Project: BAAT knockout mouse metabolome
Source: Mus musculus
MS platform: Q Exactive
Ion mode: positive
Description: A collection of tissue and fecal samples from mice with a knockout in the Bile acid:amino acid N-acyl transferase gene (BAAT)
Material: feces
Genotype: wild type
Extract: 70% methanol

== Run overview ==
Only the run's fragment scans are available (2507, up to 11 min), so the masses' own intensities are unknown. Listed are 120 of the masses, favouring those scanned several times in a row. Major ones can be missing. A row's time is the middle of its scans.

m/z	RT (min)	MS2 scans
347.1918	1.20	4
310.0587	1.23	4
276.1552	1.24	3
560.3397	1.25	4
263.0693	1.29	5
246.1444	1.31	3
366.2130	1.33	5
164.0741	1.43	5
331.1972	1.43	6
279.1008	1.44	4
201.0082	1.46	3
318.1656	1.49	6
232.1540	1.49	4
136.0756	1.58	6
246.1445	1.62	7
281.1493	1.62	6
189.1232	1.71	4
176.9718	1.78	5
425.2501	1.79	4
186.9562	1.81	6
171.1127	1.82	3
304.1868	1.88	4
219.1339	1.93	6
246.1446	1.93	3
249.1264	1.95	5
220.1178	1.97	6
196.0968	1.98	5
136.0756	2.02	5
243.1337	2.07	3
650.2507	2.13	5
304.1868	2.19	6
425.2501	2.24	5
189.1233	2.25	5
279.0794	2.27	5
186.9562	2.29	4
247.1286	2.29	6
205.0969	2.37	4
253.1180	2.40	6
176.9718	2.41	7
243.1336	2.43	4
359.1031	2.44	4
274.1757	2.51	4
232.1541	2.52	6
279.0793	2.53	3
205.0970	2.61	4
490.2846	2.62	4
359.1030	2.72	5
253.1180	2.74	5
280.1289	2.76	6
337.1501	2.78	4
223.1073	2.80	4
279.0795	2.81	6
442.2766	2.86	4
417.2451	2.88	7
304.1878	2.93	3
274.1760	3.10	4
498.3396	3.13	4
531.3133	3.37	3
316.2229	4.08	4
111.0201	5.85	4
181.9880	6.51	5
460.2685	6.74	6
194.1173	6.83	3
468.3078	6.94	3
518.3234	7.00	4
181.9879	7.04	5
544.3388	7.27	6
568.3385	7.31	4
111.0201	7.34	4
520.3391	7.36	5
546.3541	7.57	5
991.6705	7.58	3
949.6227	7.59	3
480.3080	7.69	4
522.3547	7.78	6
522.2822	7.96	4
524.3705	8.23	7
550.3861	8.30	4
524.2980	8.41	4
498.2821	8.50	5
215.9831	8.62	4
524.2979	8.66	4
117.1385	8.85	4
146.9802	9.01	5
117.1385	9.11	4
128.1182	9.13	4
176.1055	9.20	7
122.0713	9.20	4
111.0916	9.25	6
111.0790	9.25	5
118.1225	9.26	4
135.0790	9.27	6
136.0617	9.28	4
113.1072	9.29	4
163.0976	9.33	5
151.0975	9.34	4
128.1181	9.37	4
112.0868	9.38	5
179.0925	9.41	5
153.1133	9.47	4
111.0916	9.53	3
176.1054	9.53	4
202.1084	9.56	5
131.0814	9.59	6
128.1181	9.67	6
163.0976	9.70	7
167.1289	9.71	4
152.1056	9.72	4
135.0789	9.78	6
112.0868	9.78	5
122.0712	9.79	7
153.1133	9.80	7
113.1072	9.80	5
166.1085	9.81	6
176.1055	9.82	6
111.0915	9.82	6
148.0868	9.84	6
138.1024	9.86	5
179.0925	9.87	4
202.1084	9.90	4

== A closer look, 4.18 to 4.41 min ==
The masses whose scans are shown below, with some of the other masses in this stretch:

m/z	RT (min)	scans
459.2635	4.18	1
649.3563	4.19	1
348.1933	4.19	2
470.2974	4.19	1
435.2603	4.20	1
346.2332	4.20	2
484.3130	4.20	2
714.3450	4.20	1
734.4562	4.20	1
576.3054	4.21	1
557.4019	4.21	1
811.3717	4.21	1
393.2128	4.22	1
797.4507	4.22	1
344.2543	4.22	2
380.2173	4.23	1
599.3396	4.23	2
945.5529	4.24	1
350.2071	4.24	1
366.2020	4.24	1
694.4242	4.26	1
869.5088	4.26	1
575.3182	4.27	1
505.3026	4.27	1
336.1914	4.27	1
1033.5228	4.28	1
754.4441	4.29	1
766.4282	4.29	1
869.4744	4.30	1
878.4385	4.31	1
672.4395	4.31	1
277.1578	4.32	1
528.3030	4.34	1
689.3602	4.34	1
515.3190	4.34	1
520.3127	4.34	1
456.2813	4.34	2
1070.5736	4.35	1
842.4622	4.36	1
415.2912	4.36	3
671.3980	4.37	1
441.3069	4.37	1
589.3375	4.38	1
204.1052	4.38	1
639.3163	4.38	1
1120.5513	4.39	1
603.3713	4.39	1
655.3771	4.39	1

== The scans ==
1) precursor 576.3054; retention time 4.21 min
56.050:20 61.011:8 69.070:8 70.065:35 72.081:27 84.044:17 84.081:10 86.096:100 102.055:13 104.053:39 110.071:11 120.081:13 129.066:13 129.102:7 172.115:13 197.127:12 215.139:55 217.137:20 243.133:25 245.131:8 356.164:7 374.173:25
Best ion formula, uncertain: C25H46N5O8S+. Confidence 0.75.
Fragment ions: m/z 374.173 C16H28N3O5S+; m/z 356.164 C16H26N3O4S+; m/z 243.133 C11H19N2O4+; m/z 217.137 C10H21N2OS+; m/z 215.139 C10H19N2O3+; m/z 197.127 C10H17N2O2+; m/z 172.115 C9H18NS+; m/z 129.102 C6H13N2O+; m/z 129.066 C5H9N2O2+; m/z 120.081 C8H10N+; m/z 110.071 C5H8N3+; m/z 104.053 C4H10NS+; m/z 102.055 C4H8NO2+; m/z 86.096 C5H12N+; m/z 84.081 C5H10N+; m/z 84.044 C4H6NO+; m/z 72.081 C4H10N+; m/z 70.065 C4H8N+; m/z 69.070 C5H9+; m/z 61.011 C2H5S+; m/z 56.050 C3H6N+

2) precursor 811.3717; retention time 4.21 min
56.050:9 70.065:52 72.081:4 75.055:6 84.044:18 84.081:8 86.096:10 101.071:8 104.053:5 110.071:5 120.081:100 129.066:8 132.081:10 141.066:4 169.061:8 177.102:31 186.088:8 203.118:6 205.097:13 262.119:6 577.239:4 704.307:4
Low-mass fragments fit 169.061 C7H9N2O3+, 132.081 C9H10N+, 129.066 C5H9N2O2+, 120.081 C8H10N+, 101.071 C4H9N2O+, 86.096 C5H12N+, 84.081 C5H10N+, 84.044 C4H6NO+, 75.055 C2H7N2O+, 70.065 C4H8N+, 56.050 C3H6N+. Possible markers: 120.081 (phenylalanine immonium), 84.044 (glutamate or glutamine fragment), 70.065 (proline immonium).

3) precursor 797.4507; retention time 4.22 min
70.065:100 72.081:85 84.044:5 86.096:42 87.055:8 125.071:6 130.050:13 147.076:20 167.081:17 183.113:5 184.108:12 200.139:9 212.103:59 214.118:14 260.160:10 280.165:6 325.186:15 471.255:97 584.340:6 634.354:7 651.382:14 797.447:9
Ion C35H61N10O11+, likely [M+H]+ of C35H60N10O11; structure open. Confidence 0.76. Likely class: Polypeptides.
Fragment ions: m/z 797.447 C35H61N10O11+ precursor; m/z 634.354 C30H48N7O8+; m/z 584.340 C26H46N7O8+; m/z 280.165 C14H22N3O3+; m/z 260.160 C11H22N3O4+; m/z 214.118 C9H16N3O3+; m/z 212.103 C9H14N3O3+; m/z 200.139 C9H18N3O2+; m/z 184.108 C8H14N3O2+; m/z 183.113 C9H15N2O2+; m/z 167.081 C8H11N2O2+; m/z 147.076 C5H11N2O3+; m/z 130.050 C5H8NO3+; m/z 125.071 C6H9N2O+; m/z 87.055 C3H7N2O+; m/z 86.096 C5H12N+; m/z 84.044 C4H6NO+; m/z 72.081 C4H10N+; m/z 70.065 C4H8N+

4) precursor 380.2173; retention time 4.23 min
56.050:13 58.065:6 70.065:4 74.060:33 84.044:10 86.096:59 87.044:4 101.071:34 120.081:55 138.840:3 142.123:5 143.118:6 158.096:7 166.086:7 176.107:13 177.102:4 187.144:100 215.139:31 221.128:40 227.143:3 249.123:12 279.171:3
Ion C19H30N3O5+, likely [M+H]+ of C19H29N3O5; structure open. Confidence 1.00. Likely class: Polypeptides.
Structure candidates for C19H29N3O5 [M+H]+, most likely first: 0.16 Thr-Phe-Ile, CCC(C)C(NC(=O)C(Cc1ccccc1)NC(=O)C(N)C(C)O)C(=O)O; 0.05 Thr-Phe-Leu, CC(C)CC(NC(=O)C(Cc1ccccc1)NC(=O)C(N)C(C)O)C(=O)O; 0.79 not listed
Fragment ions: m/z 249.123 C13H17N2O3+; m/z 221.128 C12H17N2O2+; m/z 215.139 C10H19N2O3+; m/z 187.144 C9H19N2O2+; m/z 177.102 C10H13N2O+; m/z 176.107 C11H14NO+; m/z 166.086 C9H12NO2+; m/z 158.096 C11H12N+; m/z 143.118 C7H15N2O+; m/z 142.123 C8H16NO+; m/z 120.081 C8H10N+; m/z 101.071 C4H9N2O+; m/z 87.044 C4H7O2+; m/z 86.096 C5H12N+; m/z 84.044 C4H6NO+; m/z 74.060 C3H8NO+; m/z 70.065 C4H8N+; m/z 58.065 C3H8N+; m/z 56.050 C3H6N+

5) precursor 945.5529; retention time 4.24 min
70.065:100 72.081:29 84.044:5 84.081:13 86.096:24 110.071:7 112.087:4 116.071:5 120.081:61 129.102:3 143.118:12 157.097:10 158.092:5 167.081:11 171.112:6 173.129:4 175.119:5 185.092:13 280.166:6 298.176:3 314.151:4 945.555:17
Best ion formula, uncertain: C44H73N12O11+. Confidence 0.88. Likely class: Polypeptides.
Fragment ions: m/z 945.555 C44H73N12O11+ precursor; m/z 280.166 C14H22N3O3+; m/z 185.092 C8H13N2O3+; m/z 175.119 C6H15N4O2+; m/z 171.112 C8H15N2O2+; m/z 167.081 C8H11N2O2+; m/z 158.092 C6H12N3O2+; m/z 157.097 C7H13N2O2+; m/z 143.118 C7H15N2O+; m/z 120.081 C8H10N+; m/z 116.071 C5H10NO2+; m/z 112.087 C5H10N3+; m/z 110.071 C5H8N3+; m/z 86.096 C5H12N+; m/z 84.081 C5H10N+; m/z 84.044 C4H6NO+; m/z 72.081 C4H10N+; m/z 70.065 C4H8N+

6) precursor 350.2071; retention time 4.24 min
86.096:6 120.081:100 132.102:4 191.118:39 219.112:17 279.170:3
Ion C18H28N3O4+, likely [M+H]+ of C18H27N3O4; structure open. Confidence 0.98.
Structure candidates for C18H27N3O4 [M+H]+, most likely first: 0.16 Ala-Phe-Leu, CC(C)CC(NC(=O)C(Cc1ccccc1)NC(=O)C(C)N)C(=O)O; 0.12 Ala-Phe-Ile, CCC(C)C(NC(=O)C(Cc1ccccc1)NC(=O)C(C)N)C(=O)O; 0.72 not listed
Fragment ions: m/z 219.112 C12H15N2O2+; m/z 191.118 C11H15N2O+; m/z 120.081 C8H10N+; m/z 86.096 C5H12N+

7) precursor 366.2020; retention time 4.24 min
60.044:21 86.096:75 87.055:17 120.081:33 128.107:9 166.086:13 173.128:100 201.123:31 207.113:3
Tentatively Ser-Leu-Phe, CC(C)CC(NC(=O)C(N)CO)C(=O)NC(Cc1ccccc1)C(=O)O or a related isomer (C18H27N3O5, [M+H]+). Confidence 0.53. Likely class: Polypeptides.
Structure candidates for C18H27N3O5 [M+H]+, most likely first: 0.26 Ser-Leu-Phe, CC(C)CC(NC(=O)C(N)CO)C(=O)NC(Cc1ccccc1)C(=O)O; 0.07 Ser-Ile-Phe, CCC(C)C(NC(=O)C(N)CO)C(=O)NC(Cc1ccccc1)C(=O)O; 0.67 not listed
Fragment ions: m/z 201.123 C9H17N2O3+; m/z 173.128 C8H17N2O2+; m/z 166.086 C9H12NO2+; m/z 128.107 C7H14NO+; m/z 120.081 C8H10N+; m/z 87.055 C3H7N2O+; m/z 86.096 C5H12N+; m/z 60.044 C2H6NO+

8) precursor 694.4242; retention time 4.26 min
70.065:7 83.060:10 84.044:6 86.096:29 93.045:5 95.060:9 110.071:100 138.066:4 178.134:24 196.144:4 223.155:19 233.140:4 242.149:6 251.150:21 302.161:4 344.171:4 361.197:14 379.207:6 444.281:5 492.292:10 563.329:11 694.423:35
Ion C32H56N9O8+, likely [M+H]+ of C32H55N9O8; structure open. Confidence 0.89.
Fragment ions: m/z 694.423 C32H56N9O8+ precursor; m/z 563.329 C26H43N8O6+; m/z 492.292 C23H38N7O5+; m/z 444.281 C20H38N5O6+; m/z 302.161 C15H20N5O2+; m/z 251.150 C12H19N4O2+; m/z 242.149 C11H20N3O3+; m/z 233.140 C12H17N4O+; m/z 223.155 C11H19N4O+; m/z 178.134 C10H16N3+; m/z 110.071 C5H8N3+; m/z 95.060 C5H7N2+; m/z 93.045 C5H5N2+; m/z 86.096 C5H12N+; m/z 84.044 C4H6NO+; m/z 83.060 C4H7N2+; m/z 70.065 C4H8N+

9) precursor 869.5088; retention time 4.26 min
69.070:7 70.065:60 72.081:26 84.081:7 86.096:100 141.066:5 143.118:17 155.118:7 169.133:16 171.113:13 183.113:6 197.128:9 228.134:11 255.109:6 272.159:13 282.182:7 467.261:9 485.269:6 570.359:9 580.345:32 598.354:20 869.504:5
Low-mass fragments fit 171.113 C8H15N2O2+, 169.133 C9H17N2O+, 155.118 C8H15N2O+, 143.118 C7H15N2O+, 141.066 C6H9N2O2+, 86.096 C5H12N+, 84.081 C5H10N+, 72.081 C4H10N+, 70.065 C4H8N+, 69.070 C5H9+. Possible markers: 86.096 (leucine or isoleucine immonium), 70.065 (proline immonium).

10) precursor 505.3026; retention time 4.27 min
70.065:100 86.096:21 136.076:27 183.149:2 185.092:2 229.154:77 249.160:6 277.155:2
Tentatively CCC(C)C(NC(=O)C1CCCN1C(=O)C(NC(=O)C(N)Cc1ccc(O)cc1)C(C)CC)C(=O)O or a related isomer (C26H40N4O6, [M+H]+). Confidence 0.53.
Fragment ions: m/z 249.160 C14H21N2O2+; m/z 229.154 C11H21N2O3+; m/z 136.076 C8H10NO+; m/z 86.096 C5H12N+; m/z 70.065 C4H8N+

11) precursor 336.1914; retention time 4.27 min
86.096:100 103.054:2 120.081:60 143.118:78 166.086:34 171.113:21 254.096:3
Ion C17H26N3O4+, likely [M+H]+ of C17H25N3O4; structure open. Confidence 1.00.
Structure candidates for C17H25N3O4 [M+H]+, most likely first: 0.22 Gly-Ile-Phe, CCC(C)C(NC(=O)CN)C(=O)NC(Cc1ccccc1)C(=O)O; 0.19 Gly-Leu-Phe, CC(C)CC(NC(=O)CN)C(=O)NC(Cc1ccccc1)C(=O)O; 0.59 not listed
Fragment ions: m/z 171.113 C8H15N2O2+; m/z 166.086 C9H12NO2+; m/z 143.118 C7H15N2O+; m/z 120.081 C8H10N+; m/z 86.096 C5H12N+

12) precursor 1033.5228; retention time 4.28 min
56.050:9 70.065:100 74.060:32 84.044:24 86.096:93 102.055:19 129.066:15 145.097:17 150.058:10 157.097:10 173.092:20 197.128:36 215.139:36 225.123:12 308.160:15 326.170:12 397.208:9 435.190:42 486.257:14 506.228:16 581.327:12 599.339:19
Best ion formula, uncertain: C47H73N10O16+. This scan alone may not settle the call. Confidence 0.56.
Fragment ions: m/z 326.170 C15H24N3O5+; m/z 308.160 C15H22N3O4+; m/z 225.123 C11H17N2O3+; m/z 215.139 C10H19N2O3+; m/z 197.128 C10H17N2O2+; m/z 173.092 C7H13N2O3+; m/z 157.097 C7H13N2O2+; m/z 145.097 C6H13N2O2+; m/z 129.066 C5H9N2O2+; m/z 102.055 C4H8NO2+; m/z 86.096 C5H12N+; m/z 84.044 C4H6NO+; m/z 74.060 C3H8NO+; m/z 70.065 C4H8N+; m/z 56.050 C3H6N+

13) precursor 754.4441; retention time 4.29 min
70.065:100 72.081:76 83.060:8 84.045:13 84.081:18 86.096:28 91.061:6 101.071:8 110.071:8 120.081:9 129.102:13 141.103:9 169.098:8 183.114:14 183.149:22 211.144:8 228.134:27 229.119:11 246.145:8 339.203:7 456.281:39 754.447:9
Low-mass fragments fit 129.102 C6H13N2O+, 110.071 C5H8N3+, 101.071 C4H9N2O+, 86.096 C5H12N+, 84.081 C5H10N+, 84.045 C4H6NO+, 83.060 C4H7N2+, 72.081 C4H10N+, 70.065 C4H8N+. Possible markers: 86.096 (leucine or isoleucine immonium), 84.081 (lysine or pipecolate immonium), 70.065 (proline immonium).

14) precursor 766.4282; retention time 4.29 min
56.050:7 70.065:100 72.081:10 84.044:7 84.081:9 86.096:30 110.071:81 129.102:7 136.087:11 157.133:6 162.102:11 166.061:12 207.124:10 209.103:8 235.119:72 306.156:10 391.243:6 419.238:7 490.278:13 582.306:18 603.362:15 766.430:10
Low-mass fragments fit 162.102 C9H12N3+, 157.133 C8H17N2O+, 136.087 C7H10N3+, 129.102 C6H13N2O+, 110.071 C5H8N3+, 86.096 C5H12N+, 84.081 C5H10N+, 84.044 C4H6NO+, 72.081 C4H10N+, 70.065 C4H8N+, 56.050 C3H6N+. Possible markers: 110.071 (histidine immonium), 86.096 (leucine or isoleucine immonium), 70.065 (proline immonium).

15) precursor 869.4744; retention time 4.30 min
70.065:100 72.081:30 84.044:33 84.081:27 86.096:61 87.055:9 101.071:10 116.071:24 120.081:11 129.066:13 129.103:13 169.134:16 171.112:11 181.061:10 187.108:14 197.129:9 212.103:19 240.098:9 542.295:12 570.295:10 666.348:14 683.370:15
Low-mass fragments fit 171.112 C8H15N2O2+, 169.134 C9H17N2O+, 129.103 C6H13N2O+, 129.066 C5H9N2O2+, 120.081 C8H10N+, 116.071 C5H10NO2+, 101.071 C4H9N2O+, 87.055 C3H7N2O+, 86.096 C5H12N+, 84.081 C5H10N+, 84.044 C4H6NO+, 72.081 C4H10N+, 70.065 C4H8N+. Possible markers: 86.096 (leucine or isoleucine immonium), 84.081 (lysine or pipecolate immonium), 84.044 (glutamate or glutamine fragment).

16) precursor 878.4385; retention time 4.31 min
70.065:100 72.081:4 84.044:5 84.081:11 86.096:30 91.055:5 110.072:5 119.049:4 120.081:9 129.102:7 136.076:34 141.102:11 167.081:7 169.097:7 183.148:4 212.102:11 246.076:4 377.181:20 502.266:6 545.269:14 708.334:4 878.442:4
Low-mass fragments fit 169.097 C8H13N2O2+, 167.081 C8H11N2O2+, 141.102 C7H13N2O+, 136.076 C8H10NO+, 129.102 C6H13N2O+, 120.081 C8H10N+, 91.055 C7H7+, 86.096 C5H12N+, 84.081 C5H10N+, 70.065 C4H8N+. Possible markers: 136.076 (tyrosine immonium), 86.096 (leucine or isoleucine immonium), 70.065 (proline immonium).

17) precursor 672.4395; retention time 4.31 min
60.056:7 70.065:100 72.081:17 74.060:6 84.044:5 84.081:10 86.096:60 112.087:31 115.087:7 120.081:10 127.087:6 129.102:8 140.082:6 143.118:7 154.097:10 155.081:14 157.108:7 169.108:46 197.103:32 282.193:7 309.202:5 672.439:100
Ion C30H58N9O8+, likely [M+H]+ of C30H57N9O8; structure open. Confidence 0.85.
Fragment ions: m/z 672.439 C30H58N9O8+ precursor; m/z 309.202 C13H29N2O6+; m/z 282.193 C13H24N5O2+; m/z 197.103 C8H13N4O2+; m/z 169.108 C7H13N4O+; m/z 157.108 C6H13N4O+; m/z 155.081 C7H11N2O2+; m/z 154.097 C7H12N3O+; m/z 143.118 C7H15N2O+; m/z 140.082 C6H10N3O+; m/z 129.102 C6H13N2O+; m/z 127.087 C6H11N2O+; m/z 120.081 C8H10N+; m/z 115.087 C5H11N2O+; m/z 112.087 C5H10N3+; m/z 86.096 C5H12N+; m/z 84.081 C5H10N+; m/z 84.044 C4H6NO+; m/z 74.060 C3H8NO+; m/z 72.081 C4H10N+; m/z 70.065 C4H8N+

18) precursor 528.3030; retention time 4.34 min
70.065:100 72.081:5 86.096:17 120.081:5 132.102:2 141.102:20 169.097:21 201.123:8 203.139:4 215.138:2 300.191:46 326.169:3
Ion C24H42N5O8+, likely [M+H]+ of C24H41N5O8; structure open. Confidence 0.88.
Fragment ions: m/z 300.191 C14H26N3O4+; m/z 201.123 C9H17N2O3+; m/z 169.097 C8H13N2O2+; m/z 141.102 C7H13N2O+; m/z 120.081 C8H10N+; m/z 86.096 C5H12N+; m/z 72.081 C4H10N+; m/z 70.065 C4H8N+

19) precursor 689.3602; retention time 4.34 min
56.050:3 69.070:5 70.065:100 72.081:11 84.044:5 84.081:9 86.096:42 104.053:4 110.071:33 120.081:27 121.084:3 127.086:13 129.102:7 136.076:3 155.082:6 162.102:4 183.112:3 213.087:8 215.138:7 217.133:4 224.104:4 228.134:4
Low-mass fragments fit 155.082 C7H11N2O2+, 129.102 C6H13N2O+, 127.086 C6H11N2O+, 120.081 C8H10N+, 110.071 C5H8N3+, 86.096 C5H12N+, 84.081 C5H10N+, 72.081 C4H10N+, 70.065 C4H8N+. Possible markers: 120.081 (phenylalanine immonium), 110.071 (histidine immonium), 86.096 (leucine or isoleucine immonium).

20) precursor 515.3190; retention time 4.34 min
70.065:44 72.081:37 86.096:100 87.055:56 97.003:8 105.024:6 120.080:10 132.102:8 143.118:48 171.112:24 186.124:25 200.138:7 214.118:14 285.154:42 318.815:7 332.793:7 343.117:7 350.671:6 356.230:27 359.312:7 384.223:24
Best ion formula, uncertain: C23H43N6O7+. This scan alone may not settle the call. Confidence 0.68.
Fragment ions: m/z 384.223 C17H30N5O5+; m/z 359.312 C17H39N6O2+; m/z 214.118 C9H16N3O3+; m/z 200.138 C9H18N3O2+; m/z 186.124 C8H16N3O2+; m/z 171.112 C8H15N2O2+; m/z 143.118 C7H15N2O+; m/z 132.102 C6H14NO2+; m/z 120.080 C8H10N+; m/z 97.003 C3HN2O2+; m/z 87.055 C3H7N2O+; m/z 86.096 C5H12N+; m/z 72.081 C4H10N+; m/z 70.065 C4H8N+

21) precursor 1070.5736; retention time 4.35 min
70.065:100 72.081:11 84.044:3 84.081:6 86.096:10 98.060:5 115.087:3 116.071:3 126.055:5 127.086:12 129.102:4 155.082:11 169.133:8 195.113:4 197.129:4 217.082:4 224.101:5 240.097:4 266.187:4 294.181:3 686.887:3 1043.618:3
Low-mass fragments fit 169.133 C9H17N2O+, 155.082 C7H11N2O2+, 127.086 C6H11N2O+, 98.060 C5H8NO+, 86.096 C5H12N+, 84.081 C5H10N+, 72.081 C4H10N+, 70.065 C4H8N+. Possible markers: 70.065 (proline immonium).

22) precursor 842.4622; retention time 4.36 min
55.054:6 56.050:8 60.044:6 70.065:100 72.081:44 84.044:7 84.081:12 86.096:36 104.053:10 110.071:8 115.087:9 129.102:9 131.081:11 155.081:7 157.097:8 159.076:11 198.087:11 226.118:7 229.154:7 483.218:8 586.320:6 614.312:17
Best ion formula, uncertain: C37H64N9O13+. Confidence 0.56.
Fragment ions: m/z 614.312 C26H44N7O10+; m/z 229.154 C11H21N2O3+; m/z 226.118 C10H16N3O3+; m/z 198.087 C8H12N3O3+; m/z 159.076 C6H11N2O3+; m/z 157.097 C7H13N2O2+; m/z 155.081 C7H11N2O2+; m/z 131.081 C5H11N2O2+; m/z 129.102 C6H13N2O+; m/z 115.087 C5H11N2O+; m/z 110.071 C5H8N3+; m/z 86.096 C5H12N+; m/z 84.081 C5H10N+; m/z 84.044 C4H6NO+; m/z 72.081 C4H10N+; m/z 70.065 C4H8N+; m/z 60.044 C2H6NO+; m/z 56.050 C3H6N+; m/z 55.054 C4H7+

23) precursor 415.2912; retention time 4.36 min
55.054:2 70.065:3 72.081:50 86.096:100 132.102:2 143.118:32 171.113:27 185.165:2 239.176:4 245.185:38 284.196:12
Tentatively CC(C)CC(NC(=O)C(CC(C)C)NC(=O)C(NC(=O)C(C)N)C(C)C)C(=O)O or a related isomer (C20H38N4O5, [M+H]+). Confidence 0.51.
Fragment ions: m/z 284.196 C14H26N3O3+; m/z 245.185 C12H25N2O3+; m/z 171.113 C8H15N2O2+; m/z 143.118 C7H15N2O+; m/z 86.096 C5H12N+; m/z 72.081 C4H10N+

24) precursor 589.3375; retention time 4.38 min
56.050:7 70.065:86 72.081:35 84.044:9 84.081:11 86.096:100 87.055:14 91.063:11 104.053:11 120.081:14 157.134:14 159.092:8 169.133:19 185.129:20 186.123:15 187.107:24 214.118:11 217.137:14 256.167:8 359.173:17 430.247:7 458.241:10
Ion C26H49N6O7S+, likely [M+H]+ of C26H48N6O7S; structure open. This scan alone may not settle the call. Confidence 0.90.
Fragment ions: m/z 430.247 C19H36N5O4S+; m/z 217.137 C10H21N2OS+; m/z 214.118 C9H16N3O3+; m/z 187.107 C8H15N2O3+; m/z 186.123 C8H16N3O2+; m/z 185.129 C9H17N2O2+; m/z 169.133 C9H17N2O+; m/z 159.092 C10H11N2+; m/z 157.134 C8H17N2O+; m/z 120.081 C8H10N+; m/z 104.053 C4H10NS+; m/z 87.055 C3H7N2O+; m/z 86.096 C5H12N+; m/z 84.081 C5H10N+; m/z 84.044 C4H6NO+; m/z 72.081 C4H10N+; m/z 70.065 C4H8N+; m/z 56.050 C3H6N+

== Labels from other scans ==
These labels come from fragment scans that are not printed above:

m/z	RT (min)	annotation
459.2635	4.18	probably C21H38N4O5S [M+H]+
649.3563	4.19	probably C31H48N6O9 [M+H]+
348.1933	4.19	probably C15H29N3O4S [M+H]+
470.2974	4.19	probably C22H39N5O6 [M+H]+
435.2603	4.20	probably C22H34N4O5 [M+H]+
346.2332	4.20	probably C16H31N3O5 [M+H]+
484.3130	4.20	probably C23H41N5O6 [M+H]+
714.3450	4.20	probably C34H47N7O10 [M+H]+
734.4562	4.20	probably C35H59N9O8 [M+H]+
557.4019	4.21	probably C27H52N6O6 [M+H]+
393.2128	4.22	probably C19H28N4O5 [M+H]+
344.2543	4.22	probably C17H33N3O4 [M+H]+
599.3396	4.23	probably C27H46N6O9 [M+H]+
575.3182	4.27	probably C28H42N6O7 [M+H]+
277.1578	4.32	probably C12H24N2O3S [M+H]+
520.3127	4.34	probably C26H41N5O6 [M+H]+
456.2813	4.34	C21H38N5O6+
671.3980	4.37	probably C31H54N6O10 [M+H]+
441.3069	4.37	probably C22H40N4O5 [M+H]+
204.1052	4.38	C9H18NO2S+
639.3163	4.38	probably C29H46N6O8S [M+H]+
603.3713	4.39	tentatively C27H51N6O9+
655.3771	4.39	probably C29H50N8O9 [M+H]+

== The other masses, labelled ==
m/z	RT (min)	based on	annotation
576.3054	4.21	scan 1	tentatively C25H46N5O8S+
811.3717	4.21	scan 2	not assigned
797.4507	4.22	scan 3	probably C35H60N10O11 [M+H]+
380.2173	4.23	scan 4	probably C19H29N3O5 [M+H]+
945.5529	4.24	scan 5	tentatively C44H73N12O11+
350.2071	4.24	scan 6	probably C18H27N3O4 [M+H]+
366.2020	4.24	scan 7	tentatively Ser-Leu-Phe or an isomer, C18H27N3O5 [M+H]+
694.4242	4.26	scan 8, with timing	probably C32H55N9O8 [M+H]+, though it may just be [M+Na]+ of the molecule that gives 672.4395 (C30H57N9O8)
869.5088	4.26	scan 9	not assigned
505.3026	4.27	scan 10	tentatively CCC(C)C(NC(=O)C1CCCN1C(=O)C(NC(=O)C(N)Cc1ccc(O)cc1)C(C)CC)C(=O)O or an isomer, C26H40N4O6 [M+H]+
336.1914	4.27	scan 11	probably C17H25N3O4 [M+H]+
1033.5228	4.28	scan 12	tentatively C47H73N10O16+
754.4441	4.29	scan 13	not assigned
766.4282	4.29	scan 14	not assigned
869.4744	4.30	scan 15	not assigned
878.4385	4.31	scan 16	not assigned
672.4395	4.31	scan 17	probably C30H57N9O8 [M+H]+
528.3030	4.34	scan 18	probably C24H41N5O8 [M+H]+
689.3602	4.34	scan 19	not assigned
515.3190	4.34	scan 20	tentatively C23H43N6O7+
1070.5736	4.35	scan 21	not assigned
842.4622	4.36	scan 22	tentatively C37H64N9O13+
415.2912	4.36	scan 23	tentatively CC(C)CC(NC(=O)C(CC(C)C)NC(=O)C(NC(=O)C(C)N)C(C)C)C(=O)O or an isomer, C20H38N4O5 [M+H]+
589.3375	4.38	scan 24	probably C26H48N6O7S [M+H]+
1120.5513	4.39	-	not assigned